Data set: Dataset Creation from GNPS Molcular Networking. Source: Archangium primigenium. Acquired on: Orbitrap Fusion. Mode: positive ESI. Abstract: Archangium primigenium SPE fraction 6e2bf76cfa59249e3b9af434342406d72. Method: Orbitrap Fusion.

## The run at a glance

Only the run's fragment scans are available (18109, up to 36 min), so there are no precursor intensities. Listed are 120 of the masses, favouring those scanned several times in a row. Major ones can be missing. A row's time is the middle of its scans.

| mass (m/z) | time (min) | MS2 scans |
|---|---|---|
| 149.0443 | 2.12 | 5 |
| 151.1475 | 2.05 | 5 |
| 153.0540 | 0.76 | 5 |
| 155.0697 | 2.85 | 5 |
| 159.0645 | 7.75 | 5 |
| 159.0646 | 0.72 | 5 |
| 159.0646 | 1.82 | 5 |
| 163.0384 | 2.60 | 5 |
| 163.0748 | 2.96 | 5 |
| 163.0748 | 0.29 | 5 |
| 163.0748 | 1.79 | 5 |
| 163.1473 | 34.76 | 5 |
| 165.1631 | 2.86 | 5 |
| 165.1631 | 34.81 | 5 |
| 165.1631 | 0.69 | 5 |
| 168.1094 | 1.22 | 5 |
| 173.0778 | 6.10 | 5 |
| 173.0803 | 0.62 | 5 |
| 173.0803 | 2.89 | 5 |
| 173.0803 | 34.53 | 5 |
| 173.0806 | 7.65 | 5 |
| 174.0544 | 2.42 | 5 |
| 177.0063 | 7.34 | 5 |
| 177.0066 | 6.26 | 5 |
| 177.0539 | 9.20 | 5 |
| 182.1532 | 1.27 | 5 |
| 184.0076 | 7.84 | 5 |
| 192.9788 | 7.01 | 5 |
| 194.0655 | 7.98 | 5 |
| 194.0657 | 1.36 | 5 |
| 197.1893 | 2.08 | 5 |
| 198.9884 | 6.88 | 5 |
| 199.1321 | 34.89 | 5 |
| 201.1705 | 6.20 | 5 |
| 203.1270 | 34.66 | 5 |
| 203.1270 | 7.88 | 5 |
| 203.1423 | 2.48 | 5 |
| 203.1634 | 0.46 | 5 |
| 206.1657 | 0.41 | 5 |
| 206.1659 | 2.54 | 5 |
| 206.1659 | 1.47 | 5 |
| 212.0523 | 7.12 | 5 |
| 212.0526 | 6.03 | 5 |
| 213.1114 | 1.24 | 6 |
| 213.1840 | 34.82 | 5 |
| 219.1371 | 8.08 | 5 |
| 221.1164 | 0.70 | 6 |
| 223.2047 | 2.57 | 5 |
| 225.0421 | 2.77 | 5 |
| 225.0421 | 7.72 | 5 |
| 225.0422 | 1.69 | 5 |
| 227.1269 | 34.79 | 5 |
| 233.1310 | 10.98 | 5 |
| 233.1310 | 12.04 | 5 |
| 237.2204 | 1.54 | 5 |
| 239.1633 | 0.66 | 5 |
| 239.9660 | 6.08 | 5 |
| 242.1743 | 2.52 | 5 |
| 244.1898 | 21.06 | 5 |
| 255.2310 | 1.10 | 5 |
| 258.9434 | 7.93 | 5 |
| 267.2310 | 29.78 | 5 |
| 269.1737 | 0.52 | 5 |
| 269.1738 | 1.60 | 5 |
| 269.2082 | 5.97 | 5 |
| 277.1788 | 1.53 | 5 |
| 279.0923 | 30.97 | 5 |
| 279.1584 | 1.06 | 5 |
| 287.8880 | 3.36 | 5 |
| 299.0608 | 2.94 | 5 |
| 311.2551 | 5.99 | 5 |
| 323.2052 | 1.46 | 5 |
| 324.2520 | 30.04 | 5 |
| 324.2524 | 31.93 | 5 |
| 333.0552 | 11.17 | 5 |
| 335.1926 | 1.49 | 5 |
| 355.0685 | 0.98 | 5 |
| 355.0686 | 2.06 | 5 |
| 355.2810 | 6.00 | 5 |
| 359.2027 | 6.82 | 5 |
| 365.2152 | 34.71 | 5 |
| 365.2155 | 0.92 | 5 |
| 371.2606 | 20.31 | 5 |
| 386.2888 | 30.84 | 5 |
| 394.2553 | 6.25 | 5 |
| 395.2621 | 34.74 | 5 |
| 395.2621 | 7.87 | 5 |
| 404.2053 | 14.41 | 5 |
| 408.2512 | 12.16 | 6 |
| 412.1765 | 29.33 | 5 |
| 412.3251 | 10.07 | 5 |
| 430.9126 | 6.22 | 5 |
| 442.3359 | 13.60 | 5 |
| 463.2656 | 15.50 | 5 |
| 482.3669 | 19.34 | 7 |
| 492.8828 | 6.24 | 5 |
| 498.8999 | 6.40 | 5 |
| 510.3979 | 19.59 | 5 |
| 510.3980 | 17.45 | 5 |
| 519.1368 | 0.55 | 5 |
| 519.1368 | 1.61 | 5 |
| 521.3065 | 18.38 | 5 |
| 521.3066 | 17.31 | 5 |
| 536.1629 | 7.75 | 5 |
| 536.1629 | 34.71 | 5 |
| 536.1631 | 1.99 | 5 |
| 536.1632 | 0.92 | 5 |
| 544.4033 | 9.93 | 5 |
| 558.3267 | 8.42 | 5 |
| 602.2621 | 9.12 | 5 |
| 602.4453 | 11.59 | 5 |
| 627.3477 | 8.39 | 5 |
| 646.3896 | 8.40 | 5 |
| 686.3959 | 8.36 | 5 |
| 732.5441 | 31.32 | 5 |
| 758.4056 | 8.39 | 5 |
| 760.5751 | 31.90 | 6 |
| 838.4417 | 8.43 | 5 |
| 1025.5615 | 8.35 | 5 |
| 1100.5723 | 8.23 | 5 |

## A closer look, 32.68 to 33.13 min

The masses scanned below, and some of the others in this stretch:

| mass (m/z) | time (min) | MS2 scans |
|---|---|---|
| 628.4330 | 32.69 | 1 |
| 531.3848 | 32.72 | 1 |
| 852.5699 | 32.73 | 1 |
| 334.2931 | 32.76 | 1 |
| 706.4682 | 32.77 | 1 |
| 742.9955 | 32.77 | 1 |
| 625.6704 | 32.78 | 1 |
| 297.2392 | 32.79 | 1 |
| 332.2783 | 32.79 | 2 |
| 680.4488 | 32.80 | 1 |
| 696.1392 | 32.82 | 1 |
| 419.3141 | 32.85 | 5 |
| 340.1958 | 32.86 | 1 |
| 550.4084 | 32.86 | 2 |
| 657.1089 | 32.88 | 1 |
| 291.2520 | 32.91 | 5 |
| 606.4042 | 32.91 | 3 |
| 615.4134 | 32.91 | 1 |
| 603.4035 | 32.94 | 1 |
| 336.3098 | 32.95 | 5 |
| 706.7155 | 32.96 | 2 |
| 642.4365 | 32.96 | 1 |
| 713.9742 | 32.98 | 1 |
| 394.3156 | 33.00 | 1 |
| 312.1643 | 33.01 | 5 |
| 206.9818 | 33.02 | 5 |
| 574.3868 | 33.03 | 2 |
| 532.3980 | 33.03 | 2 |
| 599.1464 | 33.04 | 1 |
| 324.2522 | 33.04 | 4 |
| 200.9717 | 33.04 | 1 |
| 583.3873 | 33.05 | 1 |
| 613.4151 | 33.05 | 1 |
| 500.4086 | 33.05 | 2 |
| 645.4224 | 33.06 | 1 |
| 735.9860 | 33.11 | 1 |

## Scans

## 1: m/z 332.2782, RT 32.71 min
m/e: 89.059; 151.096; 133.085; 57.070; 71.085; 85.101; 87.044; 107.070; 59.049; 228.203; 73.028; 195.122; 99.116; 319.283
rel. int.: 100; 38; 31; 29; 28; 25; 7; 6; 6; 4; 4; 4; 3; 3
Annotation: Tentative composition C18H38NO4+. This ion alone may not settle the call.
Fragment ions: 151.096 C6H15O4+ (C12H23N lost); 107.070 C4H11O3+; 87.044 C4H7O2+; 85.101 C6H13+; 73.028 C3H5O2+; 71.085 C5H11+; 59.049 C3H7O+; 57.070 C4H9+

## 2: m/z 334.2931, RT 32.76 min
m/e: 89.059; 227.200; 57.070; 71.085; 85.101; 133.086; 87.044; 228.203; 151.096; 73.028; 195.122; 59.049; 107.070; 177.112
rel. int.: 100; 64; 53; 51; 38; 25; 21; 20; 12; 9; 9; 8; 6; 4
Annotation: Tentative composition C18H40NO4+.
Structure candidates for C18H36O4 [M+NH4]+, most likely first: 2-[2-(2-dodec-1-enoxyethoxy)ethoxy]ethanol, CCCCCCCCCCC=COCCOCCOCCO: 25%; other: 75%
Fragment ions: 151.096 C6H15O4+ (C12H25N lost); 107.070 C4H11O3+; 87.044 C4H7O2+; 85.101 C6H13+; 73.028 C3H5O2+; 71.085 C5H11+; 59.049 C3H7O+; 57.070 C4H9+

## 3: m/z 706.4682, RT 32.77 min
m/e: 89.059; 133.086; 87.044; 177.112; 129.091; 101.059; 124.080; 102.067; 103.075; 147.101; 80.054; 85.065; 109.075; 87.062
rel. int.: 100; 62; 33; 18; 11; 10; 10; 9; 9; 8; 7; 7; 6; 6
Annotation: Fragments with one fitting formula: 147.101 C7H15O3+, 129.091 C7H13O2+, 103.075 C5H11O2+, 101.059 C5H9O2+, 89.059 C4H9O2+, 87.044 C4H7O2+, 85.065 C5H9O+. Possible markers: 89.059 (polyethylene glycol unit). No formula scored well. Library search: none.

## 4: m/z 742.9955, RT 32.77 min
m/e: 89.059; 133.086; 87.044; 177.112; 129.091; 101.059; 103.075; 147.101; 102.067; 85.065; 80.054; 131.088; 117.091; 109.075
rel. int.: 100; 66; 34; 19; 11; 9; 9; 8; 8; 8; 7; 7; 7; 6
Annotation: Fragments with one fitting formula: 147.101 C7H15O3+, 129.091 C7H13O2+, 117.091 C6H13O2+, 103.075 C5H11O2+, 101.059 C5H9O2+, 89.059 C4H9O2+, 87.044 C4H7O2+, 85.065 C5H9O+. Possible markers: 89.059 (polyethylene glycol unit). No formula scored well. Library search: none.

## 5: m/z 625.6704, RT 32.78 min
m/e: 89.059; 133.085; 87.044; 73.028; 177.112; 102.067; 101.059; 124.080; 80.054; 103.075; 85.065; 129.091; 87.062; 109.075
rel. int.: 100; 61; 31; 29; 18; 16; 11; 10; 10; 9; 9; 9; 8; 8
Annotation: Fragments with one fitting formula: 129.091 C7H13O2+, 103.075 C5H11O2+, 101.059 C5H9O2+, 89.059 C4H9O2+, 87.044 C4H7O2+, 85.065 C5H9O+, 73.028 C3H5O2+. Possible markers: 89.059 (polyethylene glycol unit). No formula scored well. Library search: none.

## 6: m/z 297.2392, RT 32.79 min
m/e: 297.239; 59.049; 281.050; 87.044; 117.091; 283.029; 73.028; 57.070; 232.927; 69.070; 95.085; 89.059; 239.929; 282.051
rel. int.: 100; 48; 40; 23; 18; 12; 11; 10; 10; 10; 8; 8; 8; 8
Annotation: [M+Na]+ of C16H34O3; probably 2-(2-dodecoxyethoxy)ethanol, CCCCCCCCCCCCOCCOCCO or a near isomer. This ion alone may not settle the call.
Fragment ions: 297.239 C16H34NaO3+ (precursor); 117.091 C6H13O2+ (C10H21NaO lost); 95.085 C7H11+; 87.044 C4H7O2+; 73.028 C3H5O2+; 69.070 C5H9+; 59.049 C3H7O+; 57.070 C4H9+

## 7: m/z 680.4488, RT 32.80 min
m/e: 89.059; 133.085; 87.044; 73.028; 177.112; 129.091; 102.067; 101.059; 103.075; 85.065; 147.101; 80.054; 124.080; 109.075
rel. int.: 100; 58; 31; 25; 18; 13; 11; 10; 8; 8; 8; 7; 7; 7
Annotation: Fragments with one fitting formula: 147.101 C7H15O3+, 129.091 C7H13O2+, 103.075 C5H11O2+, 101.059 C5H9O2+, 89.059 C4H9O2+, 87.044 C4H7O2+, 85.065 C5H9O+, 73.028 C3H5O2+. Possible markers: 89.059 (polyethylene glycol unit). Formula candidates: C34H67NO10P+ 0.10. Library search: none.

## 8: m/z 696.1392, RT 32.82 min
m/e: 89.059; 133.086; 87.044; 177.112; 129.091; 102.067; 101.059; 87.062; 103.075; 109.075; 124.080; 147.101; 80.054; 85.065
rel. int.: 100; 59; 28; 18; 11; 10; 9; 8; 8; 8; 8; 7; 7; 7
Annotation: Fragments with one fitting formula: 147.101 C7H15O3+, 129.091 C7H13O2+, 103.075 C5H11O2+, 101.059 C5H9O2+, 89.059 C4H9O2+, 87.044 C4H7O2+, 85.065 C5H9O+. Possible markers: 89.059 (polyethylene glycol unit). Formula candidates: C29H30NO19+ 0.39. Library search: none.

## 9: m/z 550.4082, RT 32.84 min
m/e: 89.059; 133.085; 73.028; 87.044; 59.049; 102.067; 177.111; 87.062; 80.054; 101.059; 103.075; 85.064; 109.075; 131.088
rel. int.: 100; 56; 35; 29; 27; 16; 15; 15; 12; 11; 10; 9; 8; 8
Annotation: Fragments with one fitting formula: 103.075 C5H11O2+, 101.059 C5H9O2+, 89.059 C4H9O2+, 87.044 C4H7O2+, 85.064 C5H9O+, 73.028 C3H5O2+, 59.049 C3H7O+. Possible markers: 89.059 (polyethylene glycol unit). No formula scored well. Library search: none.

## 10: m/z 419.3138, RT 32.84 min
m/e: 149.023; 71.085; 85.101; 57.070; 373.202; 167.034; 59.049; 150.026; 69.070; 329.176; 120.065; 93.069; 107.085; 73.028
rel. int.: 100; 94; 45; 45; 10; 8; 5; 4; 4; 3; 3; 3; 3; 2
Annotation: Formula candidates: C26H43O4+ 0.74. Assuming C26H43O4+: fragments: 167.034 C8H7O4+, 149.023 C8H5O3+, 85.101 C6H13+, 71.085 C5H11+, 59.049 C3H7O+, 57.070 C4H9+. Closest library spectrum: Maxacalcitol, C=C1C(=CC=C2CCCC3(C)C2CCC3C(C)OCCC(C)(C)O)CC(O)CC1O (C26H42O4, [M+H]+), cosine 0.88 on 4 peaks; too weak to name it.

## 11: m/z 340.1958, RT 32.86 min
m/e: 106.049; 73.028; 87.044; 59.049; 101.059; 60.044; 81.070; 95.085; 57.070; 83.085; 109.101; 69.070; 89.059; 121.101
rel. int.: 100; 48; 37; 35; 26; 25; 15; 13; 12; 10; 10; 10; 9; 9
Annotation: Formula candidates: C14H30NO8+ 0.58. Assuming C14H30NO8+: assigned product ions: 121.101 C9H13+, 109.101 C8H13+, 101.059 C5H9O2+, 95.085 C7H11+, 89.059 C4H9O2+, 87.044 C4H7O2+, 83.085 C6H11+, 81.070 C6H9+, 73.028 C3H5O2+, 69.070 C5H9+, 59.049 C3H7O+, 57.070 C4H9+. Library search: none.

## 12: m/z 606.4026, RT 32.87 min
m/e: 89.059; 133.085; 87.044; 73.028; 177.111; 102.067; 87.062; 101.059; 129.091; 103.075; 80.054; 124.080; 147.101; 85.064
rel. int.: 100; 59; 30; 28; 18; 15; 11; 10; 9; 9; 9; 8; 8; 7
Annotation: Likely formula C27H56O13 ([M+NH4]+, ion C27H60NO13+).
Fragment ions: 177.111 C8H17O4+; 147.101 C7H15O3+; 129.091 C7H13O2+; 103.075 C5H11O2+; 101.059 C5H9O2+; 89.059 C4H9O2+; 87.044 C4H7O2+; 85.064 C5H9O+; 73.028 C3H5O2+

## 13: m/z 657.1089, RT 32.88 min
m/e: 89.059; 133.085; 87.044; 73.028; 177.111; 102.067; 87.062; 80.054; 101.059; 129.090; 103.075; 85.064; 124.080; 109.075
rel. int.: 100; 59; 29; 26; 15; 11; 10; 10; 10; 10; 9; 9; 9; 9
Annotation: Fragments with one fitting formula: 129.090 C7H13O2+, 103.075 C5H11O2+, 101.059 C5H9O2+, 89.059 C4H9O2+, 87.044 C4H7O2+, 85.064 C5H9O+, 73.028 C3H5O2+. Possible markers: 89.059 (polyethylene glycol unit). Formula candidates: C18H29N2O24+ 0.12. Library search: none.

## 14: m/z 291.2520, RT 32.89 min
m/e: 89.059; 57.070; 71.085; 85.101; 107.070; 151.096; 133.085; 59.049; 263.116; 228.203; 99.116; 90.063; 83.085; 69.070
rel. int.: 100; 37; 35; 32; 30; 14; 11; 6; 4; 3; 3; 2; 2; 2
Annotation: [M+H]+ of C16H34O4; a weak lead is 2-[2-(2-decoxyethoxy)ethoxy]ethanol, CCCCCCCCCCOCCOCCOCCO or something close to it. Class: Organooxygen compounds.
Fragment ions: 151.096 C6H15O4+ (C10H20 lost); 107.070 C4H11O3+ (C12H24O lost); 85.101 C6H13+; 71.085 C5H11+; 59.049 C3H7O+; 57.070 C4H9+

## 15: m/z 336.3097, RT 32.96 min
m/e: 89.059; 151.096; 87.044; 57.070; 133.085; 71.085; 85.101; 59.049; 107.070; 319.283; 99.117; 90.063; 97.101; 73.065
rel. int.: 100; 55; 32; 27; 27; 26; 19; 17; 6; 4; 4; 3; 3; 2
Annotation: [M+NH4]+ of C18H38O4; a weak lead is Triethylene Glycol Monododecyl Ether, CCCCCCCCCCCCOCCOCCOCCO or something close to it.
Fragment ions: 151.096 C6H15O4+ (C12H27N lost); 107.070 C4H11O3+; 87.044 C4H7O2+; 85.101 C6H13+; 71.085 C5H11+; 59.049 C3H7O+; 57.070 C4H9+

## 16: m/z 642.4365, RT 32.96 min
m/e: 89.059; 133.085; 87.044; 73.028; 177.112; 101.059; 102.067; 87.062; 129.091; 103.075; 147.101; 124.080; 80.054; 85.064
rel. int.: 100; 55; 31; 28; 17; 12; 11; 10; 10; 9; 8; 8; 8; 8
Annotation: Fragments with one fitting formula: 147.101 C7H15O3+, 129.091 C7H13O2+, 103.075 C5H11O2+, 101.059 C5H9O2+, 89.059 C4H9O2+, 87.044 C4H7O2+, 85.064 C5H9O+, 73.028 C3H5O2+. Possible markers: 89.059 (polyethylene glycol unit). No formula scored well. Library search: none.

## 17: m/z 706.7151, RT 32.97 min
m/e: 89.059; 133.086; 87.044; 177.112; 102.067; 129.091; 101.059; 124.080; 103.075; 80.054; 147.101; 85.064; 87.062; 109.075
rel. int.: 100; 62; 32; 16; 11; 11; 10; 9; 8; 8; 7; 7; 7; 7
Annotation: Fragments with one fitting formula: 147.101 C7H15O3+, 129.091 C7H13O2+, 103.075 C5H11O2+, 101.059 C5H9O2+, 89.059 C4H9O2+, 87.044 C4H7O2+, 85.064 C5H9O+. Possible markers: 89.059 (polyethylene glycol unit). No formula scored well. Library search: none.

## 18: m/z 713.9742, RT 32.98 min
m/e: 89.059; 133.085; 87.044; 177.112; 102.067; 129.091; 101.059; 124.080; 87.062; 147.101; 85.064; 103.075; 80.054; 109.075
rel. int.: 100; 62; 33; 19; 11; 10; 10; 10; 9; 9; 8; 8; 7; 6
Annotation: Fragments with one fitting formula: 147.101 C7H15O3+, 129.091 C7H13O2+, 103.075 C5H11O2+, 101.059 C5H9O2+, 89.059 C4H9O2+, 87.044 C4H7O2+, 85.064 C5H9O+. Possible markers: 89.059 (polyethylene glycol unit). No formula scored well. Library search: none.

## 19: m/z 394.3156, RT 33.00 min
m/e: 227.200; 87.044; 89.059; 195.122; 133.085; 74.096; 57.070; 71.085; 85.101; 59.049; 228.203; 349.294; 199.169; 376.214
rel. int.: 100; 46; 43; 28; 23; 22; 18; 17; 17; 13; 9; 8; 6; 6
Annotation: Tentative composition C20H44NO6+.
Fragment ions: 349.294 C19H41O5+ (CH3NO lost); 199.169 C12H23O2+; 195.122 C8H19O5+ (C12H25NO lost); 89.059 C4H9O2+; 87.044 C4H7O2+; 85.101 C6H13+; 71.085 C5H11+; 59.049 C3H7O+; 57.070 C4H9+

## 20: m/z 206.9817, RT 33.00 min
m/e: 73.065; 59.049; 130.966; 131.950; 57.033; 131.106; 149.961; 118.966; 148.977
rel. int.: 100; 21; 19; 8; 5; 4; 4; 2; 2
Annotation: No formula scored well. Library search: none.

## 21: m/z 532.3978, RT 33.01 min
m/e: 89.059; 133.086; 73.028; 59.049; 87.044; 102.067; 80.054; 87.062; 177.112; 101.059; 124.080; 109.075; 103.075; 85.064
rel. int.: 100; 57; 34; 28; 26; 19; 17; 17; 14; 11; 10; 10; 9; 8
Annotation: Fragments with one fitting formula: 103.075 C5H11O2+, 101.059 C5H9O2+, 89.059 C4H9O2+, 87.044 C4H7O2+, 85.064 C5H9O+, 73.028 C3H5O2+, 59.049 C3H7O+. Possible markers: 89.059 (polyethylene glycol unit). No formula scored well. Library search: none.

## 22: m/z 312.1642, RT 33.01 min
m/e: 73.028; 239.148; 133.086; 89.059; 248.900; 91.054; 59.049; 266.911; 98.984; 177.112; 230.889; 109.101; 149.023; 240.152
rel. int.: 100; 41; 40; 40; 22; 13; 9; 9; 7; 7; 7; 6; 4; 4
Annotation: Likely formula C12H22O8 ([M+NH4]+, ion C12H26NO8+).
Structure candidates for C12H22O8 [M+NH4]+, most likely first: O=COCCOCCOCCOCCOCCOC=O (in silico): 14%; O=C(O)CCOCCOCCOCCOCCC(=O)O: 7%; other: 79%
Fragment ions: 239.148 C10H23O6+ (C2H3NO2 lost); 177.112 C8H17O4+ (C4H9NO4 lost); 149.023 C8H5O3+; 109.101 C8H13+; 91.054 C7H7+; 89.059 C4H9O2+; 73.028 C3H5O2+; 59.049 C3H7O+

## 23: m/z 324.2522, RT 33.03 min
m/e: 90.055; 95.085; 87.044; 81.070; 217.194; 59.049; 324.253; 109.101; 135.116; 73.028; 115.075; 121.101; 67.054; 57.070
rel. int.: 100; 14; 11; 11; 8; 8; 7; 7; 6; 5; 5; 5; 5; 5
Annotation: Likely formula C19H33NO3 ([M+H]+, ion C19H34NO3+).
Fragment ions: 324.253 C19H34NO3+ (precursor); 217.194 C16H25+ (C3H9NO3 lost); 135.116 C10H15+ (C9H19NO3 lost); 121.101 C9H13+; 115.075 C6H11O2+; 109.101 C8H13+; 95.085 C7H11+; 90.055 C3H8NO2+; 87.044 C4H7O2+; 81.070 C6H9+; 73.028 C3H5O2+; 67.054 C5H7+; 59.049 C3H7O+; 57.070 C4H9+

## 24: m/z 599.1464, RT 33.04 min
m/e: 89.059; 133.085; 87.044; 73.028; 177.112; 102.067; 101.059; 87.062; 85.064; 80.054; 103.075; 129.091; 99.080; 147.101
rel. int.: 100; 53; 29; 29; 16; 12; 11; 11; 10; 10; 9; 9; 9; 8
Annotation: Fragments with one fitting formula: 147.101 C7H15O3+, 129.091 C7H13O2+, 103.075 C5H11O2+, 101.059 C5H9O2+, 99.080 C6H11O+, 89.059 C4H9O2+, 87.044 C4H7O2+, 85.064 C5H9O+, 73.028 C3H5O2+. Possible markers: 89.059 (polyethylene glycol unit). No formula scored well. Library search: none.

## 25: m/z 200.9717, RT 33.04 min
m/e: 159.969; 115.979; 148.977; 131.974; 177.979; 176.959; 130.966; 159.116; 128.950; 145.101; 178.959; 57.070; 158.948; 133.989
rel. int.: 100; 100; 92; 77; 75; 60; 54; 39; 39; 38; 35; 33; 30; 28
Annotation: Reads as inorganic or metal-containing ion.

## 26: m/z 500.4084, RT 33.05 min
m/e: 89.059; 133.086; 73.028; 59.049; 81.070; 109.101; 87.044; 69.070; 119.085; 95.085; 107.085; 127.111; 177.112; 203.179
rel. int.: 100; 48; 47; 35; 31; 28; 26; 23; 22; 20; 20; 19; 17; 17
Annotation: Likely formula C32H50O3 ([M+NH4]+, ion C32H54NO3+).
Fragment ions: 203.179 C15H23+; 127.111 C8H15O+; 119.085 C9H11+; 109.101 C8H13+; 107.085 C8H11+; 95.085 C7H11+; 87.044 C4H7O2+; 81.070 C6H9+; 73.028 C3H5O2+; 69.070 C5H9+; 59.049 C3H7O+

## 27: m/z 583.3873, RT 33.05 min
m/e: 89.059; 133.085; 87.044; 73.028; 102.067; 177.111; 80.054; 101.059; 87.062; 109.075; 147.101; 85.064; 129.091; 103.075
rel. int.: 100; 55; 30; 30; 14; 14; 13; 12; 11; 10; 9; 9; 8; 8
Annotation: Fragments with one fitting formula: 147.101 C7H15O3+, 129.091 C7H13O2+, 103.075 C5H11O2+, 101.059 C5H9O2+, 89.059 C4H9O2+, 87.044 C4H7O2+, 85.064 C5H9O+, 73.028 C3H5O2+. Possible markers: 89.059 (polyethylene glycol unit). No formula scored well. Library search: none.

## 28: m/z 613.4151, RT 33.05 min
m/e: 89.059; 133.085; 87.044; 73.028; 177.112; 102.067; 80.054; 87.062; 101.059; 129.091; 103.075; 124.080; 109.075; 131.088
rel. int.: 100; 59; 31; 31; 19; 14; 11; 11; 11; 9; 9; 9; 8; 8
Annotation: Fragments with one fitting formula: 129.091 C7H13O2+, 103.075 C5H11O2+, 101.059 C5H9O2+, 89.059 C4H9O2+, 87.044 C4H7O2+, 73.028 C3H5O2+. Possible markers: 89.059 (polyethylene glycol unit). No formula scored well. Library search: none.

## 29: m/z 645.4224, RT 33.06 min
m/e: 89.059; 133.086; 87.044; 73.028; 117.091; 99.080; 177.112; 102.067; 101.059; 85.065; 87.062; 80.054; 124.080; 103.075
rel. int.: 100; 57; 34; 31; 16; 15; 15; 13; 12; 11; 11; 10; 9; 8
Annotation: Fragments with one fitting formula: 117.091 C6H13O2+, 103.075 C5H11O2+, 101.059 C5H9O2+, 99.080 C6H11O+, 89.059 C4H9O2+, 87.044 C4H7O2+, 85.065 C5H9O+, 73.028 C3H5O2+. Possible markers: 89.059 (polyethylene glycol unit). No formula scored well. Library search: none.

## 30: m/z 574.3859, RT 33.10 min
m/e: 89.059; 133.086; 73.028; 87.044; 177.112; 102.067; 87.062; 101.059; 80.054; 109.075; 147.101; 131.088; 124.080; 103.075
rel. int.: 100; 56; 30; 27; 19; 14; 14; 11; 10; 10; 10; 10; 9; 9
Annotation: Fragments with one fitting formula: 147.101 C7H15O3+, 103.075 C5H11O2+, 101.059 C5H9O2+, 89.059 C4H9O2+, 87.044 C4H7O2+, 73.028 C3H5O2+. Possible markers: 89.059 (polyethylene glycol unit). Formula candidates: C30H57NO7P+ 0.09. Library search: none.

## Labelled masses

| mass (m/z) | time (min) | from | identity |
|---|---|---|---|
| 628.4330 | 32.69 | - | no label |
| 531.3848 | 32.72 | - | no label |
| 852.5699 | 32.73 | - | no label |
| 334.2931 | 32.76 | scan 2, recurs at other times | tentatively C18H40NO4+ (perhaps background, or a peak's tail) |
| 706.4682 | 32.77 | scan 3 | no label |
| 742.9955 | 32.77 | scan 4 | no label |
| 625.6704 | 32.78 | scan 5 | no label |
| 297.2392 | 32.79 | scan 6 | likely 2-(2-dodecoxyethoxy)ethanol or an isomer, C16H34O3 [M+Na]+, usually a lab contaminant |
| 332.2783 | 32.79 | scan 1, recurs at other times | tentatively C18H38NO4+ (perhaps background, or a peak's tail) |
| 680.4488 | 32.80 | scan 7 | no label |
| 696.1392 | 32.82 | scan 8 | no label |
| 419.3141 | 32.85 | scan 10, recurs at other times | no label (perhaps background, or a peak's tail) |
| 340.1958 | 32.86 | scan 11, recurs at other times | no label (perhaps background, or a peak's tail) |
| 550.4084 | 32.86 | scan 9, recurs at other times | no label (perhaps background, or a peak's tail) |
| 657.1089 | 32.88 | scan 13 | no label |
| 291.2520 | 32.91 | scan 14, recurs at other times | tentatively 2-[2-(2-decoxyethoxy)ethoxy]ethanol or an isomer, C16H34O4 [M+H]+, usually a lab contaminant (perhaps background, or a peak's tail) |
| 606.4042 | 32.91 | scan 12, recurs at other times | probably C27H56O13 [M+NH4]+ (perhaps background, or a peak's tail) |
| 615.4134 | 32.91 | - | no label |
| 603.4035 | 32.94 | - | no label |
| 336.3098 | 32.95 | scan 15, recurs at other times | tentatively Triethylene Glycol Monododecyl Ether or an isomer, C18H38O4 [M+NH4]+, usually a lab contaminant (perhaps background, or a peak's tail) |
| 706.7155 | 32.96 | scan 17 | no label |
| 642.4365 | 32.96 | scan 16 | no label |
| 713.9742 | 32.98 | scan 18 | no label |
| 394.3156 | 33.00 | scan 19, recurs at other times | tentatively C20H44NO6+ (perhaps background, or a peak's tail) |
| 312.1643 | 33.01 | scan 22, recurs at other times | probably C12H22O8 [M+NH4]+ (perhaps background, or a peak's tail) |
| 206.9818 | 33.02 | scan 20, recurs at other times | no label (perhaps background, or a peak's tail) |
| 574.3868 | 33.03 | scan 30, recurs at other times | no label (perhaps background, or a peak's tail) |
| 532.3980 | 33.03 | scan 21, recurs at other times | no label (perhaps background, or a peak's tail) |
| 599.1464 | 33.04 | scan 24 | no label |
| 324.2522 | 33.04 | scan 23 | probably C19H33NO3 [M+H]+ |
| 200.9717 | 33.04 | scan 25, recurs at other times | probably an inorganic or metal-containing ion (perhaps background, or a peak's tail) |
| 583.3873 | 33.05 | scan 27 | no label |
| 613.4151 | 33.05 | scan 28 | no label |
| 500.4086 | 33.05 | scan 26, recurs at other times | probably C32H50O3 [M+NH4]+ (perhaps background, or a peak's tail) |
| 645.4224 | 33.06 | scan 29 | no label |
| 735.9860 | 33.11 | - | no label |